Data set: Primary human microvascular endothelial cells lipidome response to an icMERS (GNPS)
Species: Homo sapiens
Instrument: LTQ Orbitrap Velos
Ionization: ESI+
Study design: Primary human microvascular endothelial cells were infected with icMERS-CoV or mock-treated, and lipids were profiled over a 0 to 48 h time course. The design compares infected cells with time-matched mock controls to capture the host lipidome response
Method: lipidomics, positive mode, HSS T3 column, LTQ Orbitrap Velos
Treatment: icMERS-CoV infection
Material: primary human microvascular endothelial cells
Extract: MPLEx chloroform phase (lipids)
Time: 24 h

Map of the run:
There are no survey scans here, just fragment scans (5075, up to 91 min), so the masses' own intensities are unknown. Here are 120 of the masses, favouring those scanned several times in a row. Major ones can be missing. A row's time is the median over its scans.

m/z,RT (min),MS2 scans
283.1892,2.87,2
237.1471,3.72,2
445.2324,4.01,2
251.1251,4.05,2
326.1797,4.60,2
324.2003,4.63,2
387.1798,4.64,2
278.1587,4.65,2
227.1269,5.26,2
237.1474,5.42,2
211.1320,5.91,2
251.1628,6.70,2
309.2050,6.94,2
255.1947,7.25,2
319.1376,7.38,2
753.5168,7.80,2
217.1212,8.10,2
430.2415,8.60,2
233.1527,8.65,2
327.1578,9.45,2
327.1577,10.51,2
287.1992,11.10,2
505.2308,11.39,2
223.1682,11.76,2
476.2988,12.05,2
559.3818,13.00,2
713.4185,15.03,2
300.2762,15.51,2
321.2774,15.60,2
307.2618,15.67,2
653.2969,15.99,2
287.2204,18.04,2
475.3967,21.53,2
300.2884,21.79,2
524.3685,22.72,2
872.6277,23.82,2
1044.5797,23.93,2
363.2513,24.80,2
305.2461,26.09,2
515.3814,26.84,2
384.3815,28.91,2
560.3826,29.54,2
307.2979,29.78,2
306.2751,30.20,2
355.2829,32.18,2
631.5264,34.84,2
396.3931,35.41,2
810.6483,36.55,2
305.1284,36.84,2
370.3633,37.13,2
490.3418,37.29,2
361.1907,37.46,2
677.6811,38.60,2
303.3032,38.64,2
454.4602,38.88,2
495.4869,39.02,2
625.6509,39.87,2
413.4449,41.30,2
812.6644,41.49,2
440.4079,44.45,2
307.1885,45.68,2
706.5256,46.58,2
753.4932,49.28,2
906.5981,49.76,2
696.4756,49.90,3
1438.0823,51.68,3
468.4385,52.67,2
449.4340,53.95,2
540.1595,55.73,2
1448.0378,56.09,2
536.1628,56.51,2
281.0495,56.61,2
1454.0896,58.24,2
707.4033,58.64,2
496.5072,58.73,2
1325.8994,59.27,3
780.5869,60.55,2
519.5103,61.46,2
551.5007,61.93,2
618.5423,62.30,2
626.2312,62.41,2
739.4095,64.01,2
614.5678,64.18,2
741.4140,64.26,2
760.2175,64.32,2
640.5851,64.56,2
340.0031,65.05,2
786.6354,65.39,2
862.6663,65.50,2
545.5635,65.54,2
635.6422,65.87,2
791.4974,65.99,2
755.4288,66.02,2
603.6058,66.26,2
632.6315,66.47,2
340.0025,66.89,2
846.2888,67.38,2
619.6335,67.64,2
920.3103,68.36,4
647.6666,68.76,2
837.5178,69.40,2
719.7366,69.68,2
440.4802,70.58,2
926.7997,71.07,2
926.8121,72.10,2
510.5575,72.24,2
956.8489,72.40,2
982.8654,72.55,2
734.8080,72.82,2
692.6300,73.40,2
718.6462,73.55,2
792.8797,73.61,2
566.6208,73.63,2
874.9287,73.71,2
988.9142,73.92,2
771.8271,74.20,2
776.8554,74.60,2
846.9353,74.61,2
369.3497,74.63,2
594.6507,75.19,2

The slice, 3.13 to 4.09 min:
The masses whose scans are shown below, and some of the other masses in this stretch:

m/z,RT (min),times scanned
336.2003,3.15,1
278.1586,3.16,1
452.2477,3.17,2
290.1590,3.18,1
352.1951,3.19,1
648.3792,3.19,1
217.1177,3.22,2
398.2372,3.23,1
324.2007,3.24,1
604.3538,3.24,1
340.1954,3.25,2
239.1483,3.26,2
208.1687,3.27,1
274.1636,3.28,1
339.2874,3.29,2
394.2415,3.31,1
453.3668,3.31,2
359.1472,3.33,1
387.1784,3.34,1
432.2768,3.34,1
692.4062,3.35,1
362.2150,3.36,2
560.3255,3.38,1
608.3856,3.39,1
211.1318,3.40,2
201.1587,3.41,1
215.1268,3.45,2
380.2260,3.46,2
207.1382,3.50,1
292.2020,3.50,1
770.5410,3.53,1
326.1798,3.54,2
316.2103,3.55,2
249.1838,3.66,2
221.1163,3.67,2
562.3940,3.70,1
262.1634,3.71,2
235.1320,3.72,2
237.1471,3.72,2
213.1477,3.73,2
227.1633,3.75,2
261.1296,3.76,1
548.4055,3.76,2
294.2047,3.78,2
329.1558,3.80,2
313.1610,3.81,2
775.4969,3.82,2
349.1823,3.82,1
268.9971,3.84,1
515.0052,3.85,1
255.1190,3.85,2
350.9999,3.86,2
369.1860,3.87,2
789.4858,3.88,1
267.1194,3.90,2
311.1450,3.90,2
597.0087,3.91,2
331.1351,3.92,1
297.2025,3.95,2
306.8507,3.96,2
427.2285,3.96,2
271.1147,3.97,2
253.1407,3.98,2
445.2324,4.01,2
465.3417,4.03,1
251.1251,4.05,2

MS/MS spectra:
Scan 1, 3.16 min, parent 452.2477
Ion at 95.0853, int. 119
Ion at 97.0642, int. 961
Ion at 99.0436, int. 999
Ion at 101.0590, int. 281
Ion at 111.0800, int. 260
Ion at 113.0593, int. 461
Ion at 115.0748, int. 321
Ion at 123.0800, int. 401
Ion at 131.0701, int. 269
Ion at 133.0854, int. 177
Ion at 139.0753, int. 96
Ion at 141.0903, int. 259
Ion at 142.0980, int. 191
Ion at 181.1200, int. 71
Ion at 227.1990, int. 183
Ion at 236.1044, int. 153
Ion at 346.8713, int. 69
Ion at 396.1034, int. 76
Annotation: Formula candidates: C20H38NO10+, score 0.57. The first would be C20H34O10 as [M+NH4]+. If C20H38NO10+: fragments: 227.1990 C14H27O2+, 141.0903 C8H13O2+, 139.0753 C8H11O2+, 133.0854 C6H13O3+, 131.0701 C6H11O3+, 123.0800 C8H11O+, 115.0748 C6H11O2+, 113.0593 C6H9O2+, 111.0800 C7H11O+, 101.0590 C5H9O2+, 99.0436 C5H7O2+, 97.0642 C6H9O+, 95.0853 C7H11+.

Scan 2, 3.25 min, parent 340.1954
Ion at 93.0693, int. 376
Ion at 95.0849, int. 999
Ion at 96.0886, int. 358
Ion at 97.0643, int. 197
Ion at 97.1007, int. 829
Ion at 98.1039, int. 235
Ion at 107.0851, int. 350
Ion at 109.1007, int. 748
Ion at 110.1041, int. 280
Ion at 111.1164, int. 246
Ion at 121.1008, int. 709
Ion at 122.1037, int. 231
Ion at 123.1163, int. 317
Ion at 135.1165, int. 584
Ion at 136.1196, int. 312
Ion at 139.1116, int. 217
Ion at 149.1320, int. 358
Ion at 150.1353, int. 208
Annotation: By mass alone: 149.1320 C11H17+, 139.1116 C9H15O+, 135.1165 C10H15+, 123.1163 C9H15+, 121.1008 C9H13+, 111.1164 C8H15+, 109.1007 C8H13+, 107.0851 C8H11+, 97.1007 C7H13+, 97.0643 C6H9O+, 95.0849 C7H11+, 93.0693 C7H9+. Formula candidates: C14H30NO8+, score 0.36.

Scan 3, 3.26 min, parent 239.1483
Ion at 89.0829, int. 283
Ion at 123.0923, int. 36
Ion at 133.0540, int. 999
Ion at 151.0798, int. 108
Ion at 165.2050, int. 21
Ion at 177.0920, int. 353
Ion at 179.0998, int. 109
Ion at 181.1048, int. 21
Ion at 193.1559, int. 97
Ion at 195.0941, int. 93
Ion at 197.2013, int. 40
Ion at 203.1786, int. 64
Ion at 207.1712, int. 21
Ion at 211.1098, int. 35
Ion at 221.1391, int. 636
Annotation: Ion formula C10H23O6+; adduct and structure open. A better scan would help confirm this. Much of the strong signal is not assigned to this ion.

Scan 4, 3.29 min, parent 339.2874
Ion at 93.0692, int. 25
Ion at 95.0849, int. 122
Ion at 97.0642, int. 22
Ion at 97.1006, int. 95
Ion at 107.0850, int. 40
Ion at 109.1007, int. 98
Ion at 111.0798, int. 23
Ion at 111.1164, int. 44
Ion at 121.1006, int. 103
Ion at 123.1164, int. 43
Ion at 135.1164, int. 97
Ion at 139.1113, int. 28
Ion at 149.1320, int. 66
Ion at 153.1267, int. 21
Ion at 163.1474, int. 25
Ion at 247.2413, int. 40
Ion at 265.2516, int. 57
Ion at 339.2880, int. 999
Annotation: Ion formula C21H39O3+; adduct and structure open. Possibly formed in the source. Estimated probability 1.00.
Fragment ions:
339.2880: C21H39O3+ precursor
265.2516: C18H33O+ (C3H6O2 lost)
247.2413: C18H31+ (C3H8O3 lost)
163.1474: C12H19+
153.1267: C10H17O+
149.1320: C11H17+
139.1113: C9H15O+
135.1164: C10H15+
123.1164: C9H15+
121.1006: C9H13+
111.1164: C8H15+
111.0798: C7H11O+
109.1007: C8H13+
107.0850: C8H11+
97.1006: C7H13+
97.0642: C6H9O+
95.0849: C7H11+
93.0692: C7H9+

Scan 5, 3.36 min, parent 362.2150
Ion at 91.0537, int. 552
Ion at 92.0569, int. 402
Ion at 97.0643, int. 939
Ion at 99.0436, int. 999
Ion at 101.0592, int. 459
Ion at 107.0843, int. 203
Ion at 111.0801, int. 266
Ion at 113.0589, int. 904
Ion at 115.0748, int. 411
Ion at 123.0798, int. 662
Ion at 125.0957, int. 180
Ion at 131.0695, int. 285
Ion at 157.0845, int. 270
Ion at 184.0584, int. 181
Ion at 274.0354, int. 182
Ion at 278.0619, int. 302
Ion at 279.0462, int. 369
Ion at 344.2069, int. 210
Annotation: Best ion formula, uncertain: C17H32NO7+. Estimated probability 0.73.
Fragment ions:
344.2069: C17H30NO6+ (H2O lost)
157.0845: C8H13O3+
131.0695: C6H11O3+
125.0957: C8H13O+
123.0798: C8H11O+
115.0748: C6H11O2+
113.0589: C6H9O2+
111.0801: C7H11O+
107.0843: C8H11+
101.0592: C5H9O2+
99.0436: C5H7O2+
97.0643: C6H9O+
91.0537: C7H7+

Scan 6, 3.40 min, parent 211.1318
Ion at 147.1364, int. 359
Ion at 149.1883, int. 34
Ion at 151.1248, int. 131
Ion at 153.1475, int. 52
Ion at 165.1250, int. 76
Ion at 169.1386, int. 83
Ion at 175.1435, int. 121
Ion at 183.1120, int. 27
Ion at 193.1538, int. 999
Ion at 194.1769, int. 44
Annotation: Ion formula C12H19O3+; adduct and structure open. A better scan would help confirm this. Much of the strong signal is not assigned to this ion.

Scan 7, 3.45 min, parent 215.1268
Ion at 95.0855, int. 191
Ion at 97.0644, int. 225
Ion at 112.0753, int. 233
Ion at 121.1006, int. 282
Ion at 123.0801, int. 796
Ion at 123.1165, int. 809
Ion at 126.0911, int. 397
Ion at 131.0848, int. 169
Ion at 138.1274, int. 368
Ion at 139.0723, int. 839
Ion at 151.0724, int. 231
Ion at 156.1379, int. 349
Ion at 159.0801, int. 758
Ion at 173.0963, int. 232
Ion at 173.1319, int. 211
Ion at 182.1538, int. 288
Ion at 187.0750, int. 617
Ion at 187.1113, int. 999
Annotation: Best ion formula, uncertain: C11H19O4+. The call may need more than this one scan.

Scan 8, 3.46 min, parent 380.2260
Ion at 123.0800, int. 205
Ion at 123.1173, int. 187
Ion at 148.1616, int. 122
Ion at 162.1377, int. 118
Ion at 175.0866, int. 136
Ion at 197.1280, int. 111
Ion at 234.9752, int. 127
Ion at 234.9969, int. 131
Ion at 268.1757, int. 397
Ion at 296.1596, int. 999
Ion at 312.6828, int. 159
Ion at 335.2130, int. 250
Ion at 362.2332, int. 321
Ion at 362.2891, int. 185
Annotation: Best ion formula, uncertain: C17H34NO8+. Another ion of the same compound would help confirm this.

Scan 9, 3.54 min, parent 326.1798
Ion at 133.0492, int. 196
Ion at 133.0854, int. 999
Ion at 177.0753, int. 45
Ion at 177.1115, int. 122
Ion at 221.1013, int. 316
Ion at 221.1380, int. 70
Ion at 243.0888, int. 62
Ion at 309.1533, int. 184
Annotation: [M+NH4]+ of C13H24O8; a weak lead is 1,3,6,9,12,15,18-heptaoxacycloicosan-2-one, O=C1OCCOCCOCCOCCOCCOCCO1 or something close to it. Estimated probability 0.51.
Possible structures for C13H24O8 [M+NH4]+ (probability):
1,3,6,9,12,15,18-heptaoxacycloicosan-2-one, O=C1OCCOCCOCCOCCOCCOCCO1: 0.45
1,4,7,10,13,16-hexaoxacyclooctadecane-2-carboxylic acid, O=C(O)C1COCCOCCOCCOCCOCCO1: 0.05
other: 0.50
Fragment ions:
309.1533: C13H25O8+ (NH3 lost)
221.1380: C10H21O5+
221.1013: C9H17O6+
177.1115: C8H17O4+
177.0753: C7H13O5+
133.0854: C6H13O3+
133.0492: C5H9O4+

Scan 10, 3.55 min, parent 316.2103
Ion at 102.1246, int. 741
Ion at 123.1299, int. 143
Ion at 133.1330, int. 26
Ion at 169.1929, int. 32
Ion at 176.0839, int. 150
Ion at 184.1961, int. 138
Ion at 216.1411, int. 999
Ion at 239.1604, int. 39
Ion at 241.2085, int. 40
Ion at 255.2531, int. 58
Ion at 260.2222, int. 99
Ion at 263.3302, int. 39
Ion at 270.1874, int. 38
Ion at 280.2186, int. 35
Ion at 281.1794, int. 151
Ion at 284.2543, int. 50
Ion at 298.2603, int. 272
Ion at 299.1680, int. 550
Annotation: Ion formula C16H30NO5+; adduct and structure open. A better scan would help confirm this. Much of the strong signal is not assigned to this ion.

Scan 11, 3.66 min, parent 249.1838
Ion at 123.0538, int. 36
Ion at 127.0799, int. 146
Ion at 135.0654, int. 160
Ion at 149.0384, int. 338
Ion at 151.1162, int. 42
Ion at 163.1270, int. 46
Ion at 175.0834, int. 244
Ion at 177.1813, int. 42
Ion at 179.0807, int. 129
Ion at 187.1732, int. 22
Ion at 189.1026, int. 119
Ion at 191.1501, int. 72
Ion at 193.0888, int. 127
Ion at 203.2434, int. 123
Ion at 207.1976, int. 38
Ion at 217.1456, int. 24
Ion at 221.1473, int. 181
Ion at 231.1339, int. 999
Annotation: Ion formula C16H25O2+; adduct and structure open. A better scan would help confirm this. Much of the strong signal is not assigned to this ion.

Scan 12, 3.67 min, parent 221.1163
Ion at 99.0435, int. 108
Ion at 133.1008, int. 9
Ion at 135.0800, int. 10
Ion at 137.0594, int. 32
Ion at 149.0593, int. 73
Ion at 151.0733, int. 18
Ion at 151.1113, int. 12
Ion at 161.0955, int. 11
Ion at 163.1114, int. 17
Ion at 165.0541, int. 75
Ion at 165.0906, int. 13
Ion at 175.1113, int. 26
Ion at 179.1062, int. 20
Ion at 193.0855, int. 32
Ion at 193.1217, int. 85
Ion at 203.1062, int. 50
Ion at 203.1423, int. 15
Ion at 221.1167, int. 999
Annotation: Ion formula C13H17O3+; adduct and structure open. Estimated probability 1.00.
Fragment ions:
221.1167: C13H17O3+ precursor
203.1062: C13H15O2+ (H2O lost)
193.1217: C12H17O2+ (CO lost)
193.0855: C11H13O3+ (C2H4 lost)
179.1062: C11H15O2+ (C2H2O lost)
175.1113: C12H15O+ (CH2O2 lost)
165.0906: C10H13O2+ (C3H4O lost)
165.0541: C9H9O3+ (C4H8 lost)
163.1114: C11H15O+ (C2H2O2 lost)
161.0955: C11H13O+ (C2H4O2 lost)
151.1113: C10H15O+ (C3H2O2 lost)
149.0593: C9H9O2+ (C4H8O lost)
137.0594: C8H9O2+ (C5H8O lost)
135.0800: C9H11O+ (C4H6O2 lost)
133.1008: C10H13+ (C3H4O3 lost)
99.0435: C5H7O2+

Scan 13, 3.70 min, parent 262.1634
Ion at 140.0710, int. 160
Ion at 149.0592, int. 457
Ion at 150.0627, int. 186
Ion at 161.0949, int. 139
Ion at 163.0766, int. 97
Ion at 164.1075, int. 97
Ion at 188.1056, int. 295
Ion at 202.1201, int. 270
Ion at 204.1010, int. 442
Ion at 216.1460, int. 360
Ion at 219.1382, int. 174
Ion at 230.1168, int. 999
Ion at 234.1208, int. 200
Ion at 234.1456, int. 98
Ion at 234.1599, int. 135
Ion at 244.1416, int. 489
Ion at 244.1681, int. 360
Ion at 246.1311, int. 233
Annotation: Best ion formula, uncertain: C12H24NO5+. The call may need more than this one scan.

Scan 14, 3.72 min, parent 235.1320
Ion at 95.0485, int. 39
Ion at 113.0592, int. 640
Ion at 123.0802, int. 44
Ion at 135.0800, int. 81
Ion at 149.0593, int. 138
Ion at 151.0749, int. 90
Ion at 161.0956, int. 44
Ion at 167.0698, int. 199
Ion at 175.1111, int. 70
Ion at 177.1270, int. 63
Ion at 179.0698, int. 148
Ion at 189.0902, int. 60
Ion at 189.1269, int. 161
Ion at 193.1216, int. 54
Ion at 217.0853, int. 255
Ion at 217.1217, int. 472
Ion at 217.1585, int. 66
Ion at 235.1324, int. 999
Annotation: Ion C14H19O3+, likely [M+H]+ of C14H18O3; structure open. Estimated probability 0.93.
Fragment ions:
235.1324: C14H19O3+ precursor
217.1217: C14H17O2+ (H2O lost)
193.1216: C12H17O2+ (C2H2O lost)
189.1269: C13H17O+ (CH2O2 lost)
189.0902: C12H13O2+ (C2H6O lost)
179.0698: C10H11O3+ (C4H8 lost)
177.1270: C12H17O+ (C2H2O2 lost)
175.1111: C12H15O+ (C2H4O2 lost)
167.0698: C9H11O3+ (C5H8 lost)
161.0956: C11H13O+ (C3H6O2 lost)
151.0749: C9H11O2+ (C5H8O lost)
149.0593: C9H9O2+ (C5H10O lost)
135.0800: C9H11O+
123.0802: C8H11O+
113.0592: C6H9O2+
95.0485: C6H7O+

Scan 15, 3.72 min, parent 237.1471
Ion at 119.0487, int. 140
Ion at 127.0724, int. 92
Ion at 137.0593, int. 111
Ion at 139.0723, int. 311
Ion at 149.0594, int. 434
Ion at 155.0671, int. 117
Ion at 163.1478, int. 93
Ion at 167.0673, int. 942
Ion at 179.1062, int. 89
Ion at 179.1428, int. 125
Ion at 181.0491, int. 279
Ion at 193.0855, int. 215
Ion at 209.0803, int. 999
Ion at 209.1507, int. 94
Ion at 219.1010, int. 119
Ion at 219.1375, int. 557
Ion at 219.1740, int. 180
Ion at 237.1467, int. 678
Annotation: Ion C14H21O3+, likely [M+H]+ of C14H20O3; structure open.

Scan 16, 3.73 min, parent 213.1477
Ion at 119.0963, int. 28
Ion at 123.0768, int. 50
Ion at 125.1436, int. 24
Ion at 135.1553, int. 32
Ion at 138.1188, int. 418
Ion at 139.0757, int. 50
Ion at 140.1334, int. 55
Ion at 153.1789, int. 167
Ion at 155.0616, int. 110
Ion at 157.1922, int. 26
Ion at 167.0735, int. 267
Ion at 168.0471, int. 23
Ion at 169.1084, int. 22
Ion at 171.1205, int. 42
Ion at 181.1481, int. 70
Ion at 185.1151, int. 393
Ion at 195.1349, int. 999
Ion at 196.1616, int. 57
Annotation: Ion formula C12H21O3+; adduct and structure open. A better scan would help confirm this. Much of the strong signal is not assigned to this ion.

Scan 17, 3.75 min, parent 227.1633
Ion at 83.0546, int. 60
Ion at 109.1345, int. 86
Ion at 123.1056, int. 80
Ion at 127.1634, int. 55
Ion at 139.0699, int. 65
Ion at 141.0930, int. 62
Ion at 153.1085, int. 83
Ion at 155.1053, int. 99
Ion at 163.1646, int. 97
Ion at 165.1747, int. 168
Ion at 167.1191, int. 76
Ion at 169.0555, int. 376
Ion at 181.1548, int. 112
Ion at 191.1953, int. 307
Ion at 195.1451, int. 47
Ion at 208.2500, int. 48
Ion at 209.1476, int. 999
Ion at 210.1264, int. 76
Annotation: Ion formula C13H23O3+; adduct and structure open. A better scan would help confirm this. Much of the strong signal is not assigned to this ion.

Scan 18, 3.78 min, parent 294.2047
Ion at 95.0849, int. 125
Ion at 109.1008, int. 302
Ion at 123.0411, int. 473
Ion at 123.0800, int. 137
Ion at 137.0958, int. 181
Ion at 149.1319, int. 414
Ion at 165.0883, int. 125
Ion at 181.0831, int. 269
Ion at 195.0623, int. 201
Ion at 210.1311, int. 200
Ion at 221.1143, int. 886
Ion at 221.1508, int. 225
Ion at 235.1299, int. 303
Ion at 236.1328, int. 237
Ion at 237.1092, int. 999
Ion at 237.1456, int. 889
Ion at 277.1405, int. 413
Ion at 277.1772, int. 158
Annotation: Best ion formula, uncertain: C17H28NO3+. A better scan would help confirm this. Much of the strong signal is not assigned to this ion.

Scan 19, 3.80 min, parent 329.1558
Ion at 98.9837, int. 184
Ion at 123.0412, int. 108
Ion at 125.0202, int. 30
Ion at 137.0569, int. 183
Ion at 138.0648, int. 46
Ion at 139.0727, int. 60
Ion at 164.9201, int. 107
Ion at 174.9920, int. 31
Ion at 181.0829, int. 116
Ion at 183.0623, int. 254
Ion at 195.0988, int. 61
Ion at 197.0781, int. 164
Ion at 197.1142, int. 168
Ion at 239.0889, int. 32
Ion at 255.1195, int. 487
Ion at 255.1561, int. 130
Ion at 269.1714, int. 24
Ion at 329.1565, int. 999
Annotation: Best ion formula, uncertain: C14H26NaO7+. Another ion of the same compound would help confirm this. Estimated probability 0.55.
Fragment ions:
329.1565: C14H26NaO7+ precursor
255.1561: C12H24NaO4+ (C2H2O3 lost)
255.1195: C11H20NaO5+ (C3H6O2 lost)
239.0889: C10H16NaO5+ (C4H10O2 lost)
197.1142: C9H18NaO3+
197.0781: C8H14NaO4+
195.0988: C9H16NaO3+
183.0623: C7H12NaO4+
181.0829: C8H14NaO3+
139.0727: C6H12NaO2+
137.0569: C6H10NaO2+
125.0202: C4H6NaO3+
123.0412: C5H8NaO2+

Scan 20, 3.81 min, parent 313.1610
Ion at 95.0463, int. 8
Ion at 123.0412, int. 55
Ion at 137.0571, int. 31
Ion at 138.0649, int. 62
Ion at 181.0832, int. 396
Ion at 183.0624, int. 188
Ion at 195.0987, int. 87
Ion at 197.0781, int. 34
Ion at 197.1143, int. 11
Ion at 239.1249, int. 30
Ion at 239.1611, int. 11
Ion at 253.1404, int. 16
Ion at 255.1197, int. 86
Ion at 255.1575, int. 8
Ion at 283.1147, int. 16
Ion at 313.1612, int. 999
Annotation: Ion C14H26NaO6+, likely [M+Na]+ of C14H26O6; structure open. Estimated probability 0.86.
Fragment ions:
313.1612: C14H26NaO6+ precursor
255.1197: C11H20NaO5+ (C3H6O lost)
239.1249: C11H20NaO4+ (C3H6O2 lost)
197.0781: C8H14NaO4+
195.0987: C9H16NaO3+
183.0624: C7H12NaO4+
181.0832: C8H14NaO3+
137.0571: C6H10NaO2+
123.0412: C5H8NaO2+

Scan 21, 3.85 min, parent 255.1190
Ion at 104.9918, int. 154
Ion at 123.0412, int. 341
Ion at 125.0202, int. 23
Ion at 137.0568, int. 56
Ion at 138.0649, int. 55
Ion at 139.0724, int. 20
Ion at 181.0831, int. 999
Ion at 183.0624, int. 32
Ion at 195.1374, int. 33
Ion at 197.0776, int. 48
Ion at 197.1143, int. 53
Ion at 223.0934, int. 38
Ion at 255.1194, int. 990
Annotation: Best ion formula, uncertain: C11H20NaO5+. Estimated probability 0.65.
Fragment ions:
255.1194: C11H20NaO5+ precursor
197.1143: C9H18NaO3+ (C2H2O2 lost)
197.0776: C8H14NaO4+ (C3H6O lost)
181.0831: C8H14NaO3+ (C3H6O2 lost)
137.0568: C6H10NaO2+
123.0412: C5H8NaO2+

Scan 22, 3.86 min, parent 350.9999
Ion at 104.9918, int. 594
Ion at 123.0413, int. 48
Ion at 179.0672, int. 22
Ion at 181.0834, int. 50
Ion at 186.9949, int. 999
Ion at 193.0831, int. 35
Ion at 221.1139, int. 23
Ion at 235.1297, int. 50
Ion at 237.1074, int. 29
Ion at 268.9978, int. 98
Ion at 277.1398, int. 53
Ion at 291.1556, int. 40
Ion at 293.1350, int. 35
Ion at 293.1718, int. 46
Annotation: Likely salt cluster ion: C8H12O8Na5+. Estimated probability 0.66.

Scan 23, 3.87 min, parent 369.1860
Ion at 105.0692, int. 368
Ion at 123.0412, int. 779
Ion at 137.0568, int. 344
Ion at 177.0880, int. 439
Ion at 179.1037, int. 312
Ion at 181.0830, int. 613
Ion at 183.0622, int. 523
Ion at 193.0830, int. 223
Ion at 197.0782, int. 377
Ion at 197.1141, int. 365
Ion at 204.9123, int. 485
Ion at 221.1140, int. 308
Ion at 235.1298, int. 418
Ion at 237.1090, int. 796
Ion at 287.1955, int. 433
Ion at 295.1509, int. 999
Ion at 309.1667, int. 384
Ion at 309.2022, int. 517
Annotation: Losses from the precursor: C2H4O2 to 309.1667. By mass alone: 105.0692 C8H9+.

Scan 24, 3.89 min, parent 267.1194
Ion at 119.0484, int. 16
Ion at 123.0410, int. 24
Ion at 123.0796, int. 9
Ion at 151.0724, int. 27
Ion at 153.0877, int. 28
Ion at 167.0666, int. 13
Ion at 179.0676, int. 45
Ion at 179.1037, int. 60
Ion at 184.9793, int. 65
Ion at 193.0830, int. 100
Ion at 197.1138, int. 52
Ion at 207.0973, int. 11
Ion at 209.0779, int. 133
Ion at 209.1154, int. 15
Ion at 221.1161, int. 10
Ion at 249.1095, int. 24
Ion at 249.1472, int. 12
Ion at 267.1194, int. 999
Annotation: Best ion formula, uncertain: C12H20NaO5+. The call may need more than this one scan. Estimated probability 0.65.
Fragment ions:
267.1194: C12H20NaO5+ precursor
249.1095: C12H18NaO4+ (H2O lost)
209.0779: C9H14NaO4+ (C3H6O lost)
197.1138: C9H18NaO3+ (C3H2O2 lost)
193.0830: C9H14NaO3+ (C3H6O2 lost)
179.1037: C9H16NaO2+ (C3H4O3 lost)
179.0676: C8H12NaO3+ (C4H8O2 lost)
167.0666: C7H12NaO3+
153.0877: C7H14NaO2+
151.0724: C7H12NaO2+
123.0796: C8H11O+
123.0410: C5H8NaO2+
119.0484: C8H7O+

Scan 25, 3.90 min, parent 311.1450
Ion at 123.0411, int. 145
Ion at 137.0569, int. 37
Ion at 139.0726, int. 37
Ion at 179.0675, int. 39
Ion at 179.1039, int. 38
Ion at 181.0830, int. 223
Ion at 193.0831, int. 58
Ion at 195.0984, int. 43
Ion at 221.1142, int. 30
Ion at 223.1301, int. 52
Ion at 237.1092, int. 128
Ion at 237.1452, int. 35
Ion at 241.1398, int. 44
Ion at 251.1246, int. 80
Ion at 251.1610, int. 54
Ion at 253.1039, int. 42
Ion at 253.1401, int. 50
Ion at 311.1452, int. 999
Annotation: Best ion formula, uncertain: C14H24NaO6+. A better scan would help confirm this. Estimated probability 0.84.
Fragment ions:
311.1452: C14H24NaO6+ precursor
253.1401: C12H22NaO4+ (C2H2O2 lost)
253.1039: C11H18NaO5+ (C3H6O lost)
251.1246: C12H20NaO4+ (C2H4O2 lost)
241.1398: C11H22NaO4+ (C3H2O2 lost)
237.1452: C12H22NaO3+ (C2H2O3 lost)
237.1092: C11H18NaO4+ (C3H6O2 lost)
223.1301: C11H20NaO3+ (C3H4O3 lost)
221.1142: C11H18NaO3+ (C3H6O3 lost)
195.0984: C9H16NaO3+
193.0831: C9H14NaO3+
181.0830: C8H14NaO3+
179.1039: C9H16NaO2+
179.0675: C8H12NaO3+
139.0726: C6H12NaO2+
137.0569: C6H10NaO2+
123.0411: C5H8NaO2+

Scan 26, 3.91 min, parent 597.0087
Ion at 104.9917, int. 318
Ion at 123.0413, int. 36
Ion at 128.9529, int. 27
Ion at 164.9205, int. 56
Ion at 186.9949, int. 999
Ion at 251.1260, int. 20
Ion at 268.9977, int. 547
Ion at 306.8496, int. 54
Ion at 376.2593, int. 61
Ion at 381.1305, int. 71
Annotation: Likely salt cluster ion: C14H21O14Na8+. Estimated probability 0.94.

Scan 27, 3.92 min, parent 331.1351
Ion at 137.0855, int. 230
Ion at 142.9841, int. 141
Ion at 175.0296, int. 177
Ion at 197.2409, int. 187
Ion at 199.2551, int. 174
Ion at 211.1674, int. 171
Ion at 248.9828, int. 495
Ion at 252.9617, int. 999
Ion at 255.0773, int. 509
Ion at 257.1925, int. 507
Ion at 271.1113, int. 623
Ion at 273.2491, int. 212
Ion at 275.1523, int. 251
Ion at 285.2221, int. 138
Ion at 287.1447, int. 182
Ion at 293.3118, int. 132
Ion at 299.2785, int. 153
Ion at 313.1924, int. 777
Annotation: Losses from the precursor: CO2 to 287.1447.

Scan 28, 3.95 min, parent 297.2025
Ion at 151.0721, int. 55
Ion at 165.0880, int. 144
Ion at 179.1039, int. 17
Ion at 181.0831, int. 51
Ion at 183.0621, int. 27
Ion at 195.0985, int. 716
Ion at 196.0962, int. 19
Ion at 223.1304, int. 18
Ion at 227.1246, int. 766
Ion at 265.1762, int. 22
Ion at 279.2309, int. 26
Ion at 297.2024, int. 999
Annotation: Formula candidates: C15H30NaO4+, score 0.18.

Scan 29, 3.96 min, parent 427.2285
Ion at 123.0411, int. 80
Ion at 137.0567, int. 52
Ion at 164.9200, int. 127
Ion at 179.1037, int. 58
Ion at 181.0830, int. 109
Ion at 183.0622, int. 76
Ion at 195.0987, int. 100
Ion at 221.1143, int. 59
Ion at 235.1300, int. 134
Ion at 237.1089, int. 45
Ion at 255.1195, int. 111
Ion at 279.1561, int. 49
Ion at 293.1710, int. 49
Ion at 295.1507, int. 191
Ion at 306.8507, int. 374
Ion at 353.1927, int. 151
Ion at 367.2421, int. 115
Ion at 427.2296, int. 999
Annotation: Ion C20H36NaO8+, likely [M+Na]+ of C20H36O8; structure open. Estimated probability 0.93.
Fragment ions:
427.2296: C20H36NaO8+ precursor
353.1927: C17H30NaO6+ (C3H6O2 lost)
295.1507: C14H24NaO5+
293.1710: C15H26NaO4+
279.1561: C14H24NaO4+
255.1195: C11H20NaO5+
237.1089: C11H18NaO4+
235.1300: C12H20NaO3+
221.1143: C11H18NaO3+
195.0987: C9H16NaO3+
183.0622: C7H12NaO4+
181.0830: C8H14NaO3+
179.1037: C9H16NaO2+
137.0567: C6H10NaO2+
123.0411: C5H8NaO2+

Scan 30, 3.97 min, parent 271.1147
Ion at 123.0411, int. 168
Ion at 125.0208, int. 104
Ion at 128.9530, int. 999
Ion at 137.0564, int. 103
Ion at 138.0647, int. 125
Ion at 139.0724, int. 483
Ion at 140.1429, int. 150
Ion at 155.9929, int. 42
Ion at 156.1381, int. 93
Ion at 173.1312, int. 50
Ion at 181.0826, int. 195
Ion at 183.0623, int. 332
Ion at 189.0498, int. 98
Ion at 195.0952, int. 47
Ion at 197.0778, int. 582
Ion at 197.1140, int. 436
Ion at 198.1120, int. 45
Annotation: Losses from the precursor: C2H2O3 to 197.1140, C5H8O4 to 139.0724.

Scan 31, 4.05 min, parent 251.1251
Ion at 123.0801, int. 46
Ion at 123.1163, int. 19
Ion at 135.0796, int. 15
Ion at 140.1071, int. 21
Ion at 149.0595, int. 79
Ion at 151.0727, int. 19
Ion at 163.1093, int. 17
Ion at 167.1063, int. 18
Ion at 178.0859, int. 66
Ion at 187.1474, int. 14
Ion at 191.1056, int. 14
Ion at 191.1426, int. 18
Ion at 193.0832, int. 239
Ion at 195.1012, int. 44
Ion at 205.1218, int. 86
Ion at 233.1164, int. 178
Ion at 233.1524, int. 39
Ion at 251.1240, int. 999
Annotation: By mass alone: 167.1063 C10H15O2+, 140.1071 C8H14NO+, 123.1163 C9H15+, 123.0801 C8H11O+.

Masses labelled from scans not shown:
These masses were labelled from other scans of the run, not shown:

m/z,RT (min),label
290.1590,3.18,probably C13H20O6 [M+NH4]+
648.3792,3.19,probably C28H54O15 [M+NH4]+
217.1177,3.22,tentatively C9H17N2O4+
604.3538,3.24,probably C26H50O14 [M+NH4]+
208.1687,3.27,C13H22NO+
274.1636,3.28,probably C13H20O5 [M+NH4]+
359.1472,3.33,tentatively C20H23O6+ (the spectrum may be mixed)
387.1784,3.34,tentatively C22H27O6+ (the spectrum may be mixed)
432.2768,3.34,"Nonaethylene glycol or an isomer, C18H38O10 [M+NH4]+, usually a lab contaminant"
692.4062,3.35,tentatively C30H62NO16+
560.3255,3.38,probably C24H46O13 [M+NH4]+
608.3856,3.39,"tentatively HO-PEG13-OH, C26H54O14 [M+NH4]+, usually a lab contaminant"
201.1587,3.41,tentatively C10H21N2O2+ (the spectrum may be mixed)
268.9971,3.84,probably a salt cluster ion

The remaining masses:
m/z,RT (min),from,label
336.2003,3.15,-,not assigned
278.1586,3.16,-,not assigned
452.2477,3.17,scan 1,not assigned
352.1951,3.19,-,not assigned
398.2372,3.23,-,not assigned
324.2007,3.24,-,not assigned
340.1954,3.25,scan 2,not assigned
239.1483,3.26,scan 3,probably C10H23O6+ (the spectrum may be mixed)
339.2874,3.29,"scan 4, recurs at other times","C21H39O3+ (perhaps background, or a peak's tail)"
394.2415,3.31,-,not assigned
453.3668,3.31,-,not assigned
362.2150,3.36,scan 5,tentatively C17H32NO7+
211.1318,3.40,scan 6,probably C12H19O3+ (the spectrum may be mixed)
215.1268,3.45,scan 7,tentatively C11H19O4+
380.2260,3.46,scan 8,tentatively C17H34NO8+
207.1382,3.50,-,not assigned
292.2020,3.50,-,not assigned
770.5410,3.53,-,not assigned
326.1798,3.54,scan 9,"tentatively 1,3,6,9,12,15,18-heptaoxacycloicosan-2-one or an isomer, C13H24O8 [M+NH4]+, usually a lab contaminant"
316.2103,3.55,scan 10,probably C16H30NO5+ (the spectrum may be mixed)
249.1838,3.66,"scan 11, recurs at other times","probably C16H25O2+ (the spectrum may be mixed) (perhaps background, or a peak's tail)"
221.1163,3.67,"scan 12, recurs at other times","C13H17O3+ (perhaps background, or a peak's tail)"
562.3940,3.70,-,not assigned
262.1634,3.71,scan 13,tentatively C12H24NO5+
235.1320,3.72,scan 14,probably C14H18O3 [M+H]+
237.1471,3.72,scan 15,probably C14H20O3 [M+H]+
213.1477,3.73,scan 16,probably C12H21O3+ (the spectrum may be mixed)
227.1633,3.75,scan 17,probably C13H23O3+ (the spectrum may be mixed)
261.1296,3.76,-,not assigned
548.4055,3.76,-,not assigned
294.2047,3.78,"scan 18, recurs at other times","tentatively C17H28NO3+ (the spectrum may be mixed) (perhaps background, or a peak's tail)"
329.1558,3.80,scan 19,tentatively C14H26NaO7+
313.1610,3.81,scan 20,probably C14H26O6 [M+Na]+
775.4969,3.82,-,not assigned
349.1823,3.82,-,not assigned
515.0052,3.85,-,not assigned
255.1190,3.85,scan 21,tentatively C11H20NaO5+
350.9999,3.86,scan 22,probably a salt cluster ion
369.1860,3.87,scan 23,not assigned
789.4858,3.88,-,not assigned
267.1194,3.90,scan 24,tentatively C12H20NaO5+
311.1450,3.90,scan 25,tentatively C14H24NaO6+
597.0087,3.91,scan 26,probably a salt cluster ion
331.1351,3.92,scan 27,not assigned
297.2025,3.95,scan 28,not assigned
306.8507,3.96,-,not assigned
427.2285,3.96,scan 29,probably C20H36O8 [M+Na]+
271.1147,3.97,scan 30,not assigned
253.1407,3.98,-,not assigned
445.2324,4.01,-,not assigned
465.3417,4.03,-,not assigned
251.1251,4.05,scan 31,not assigned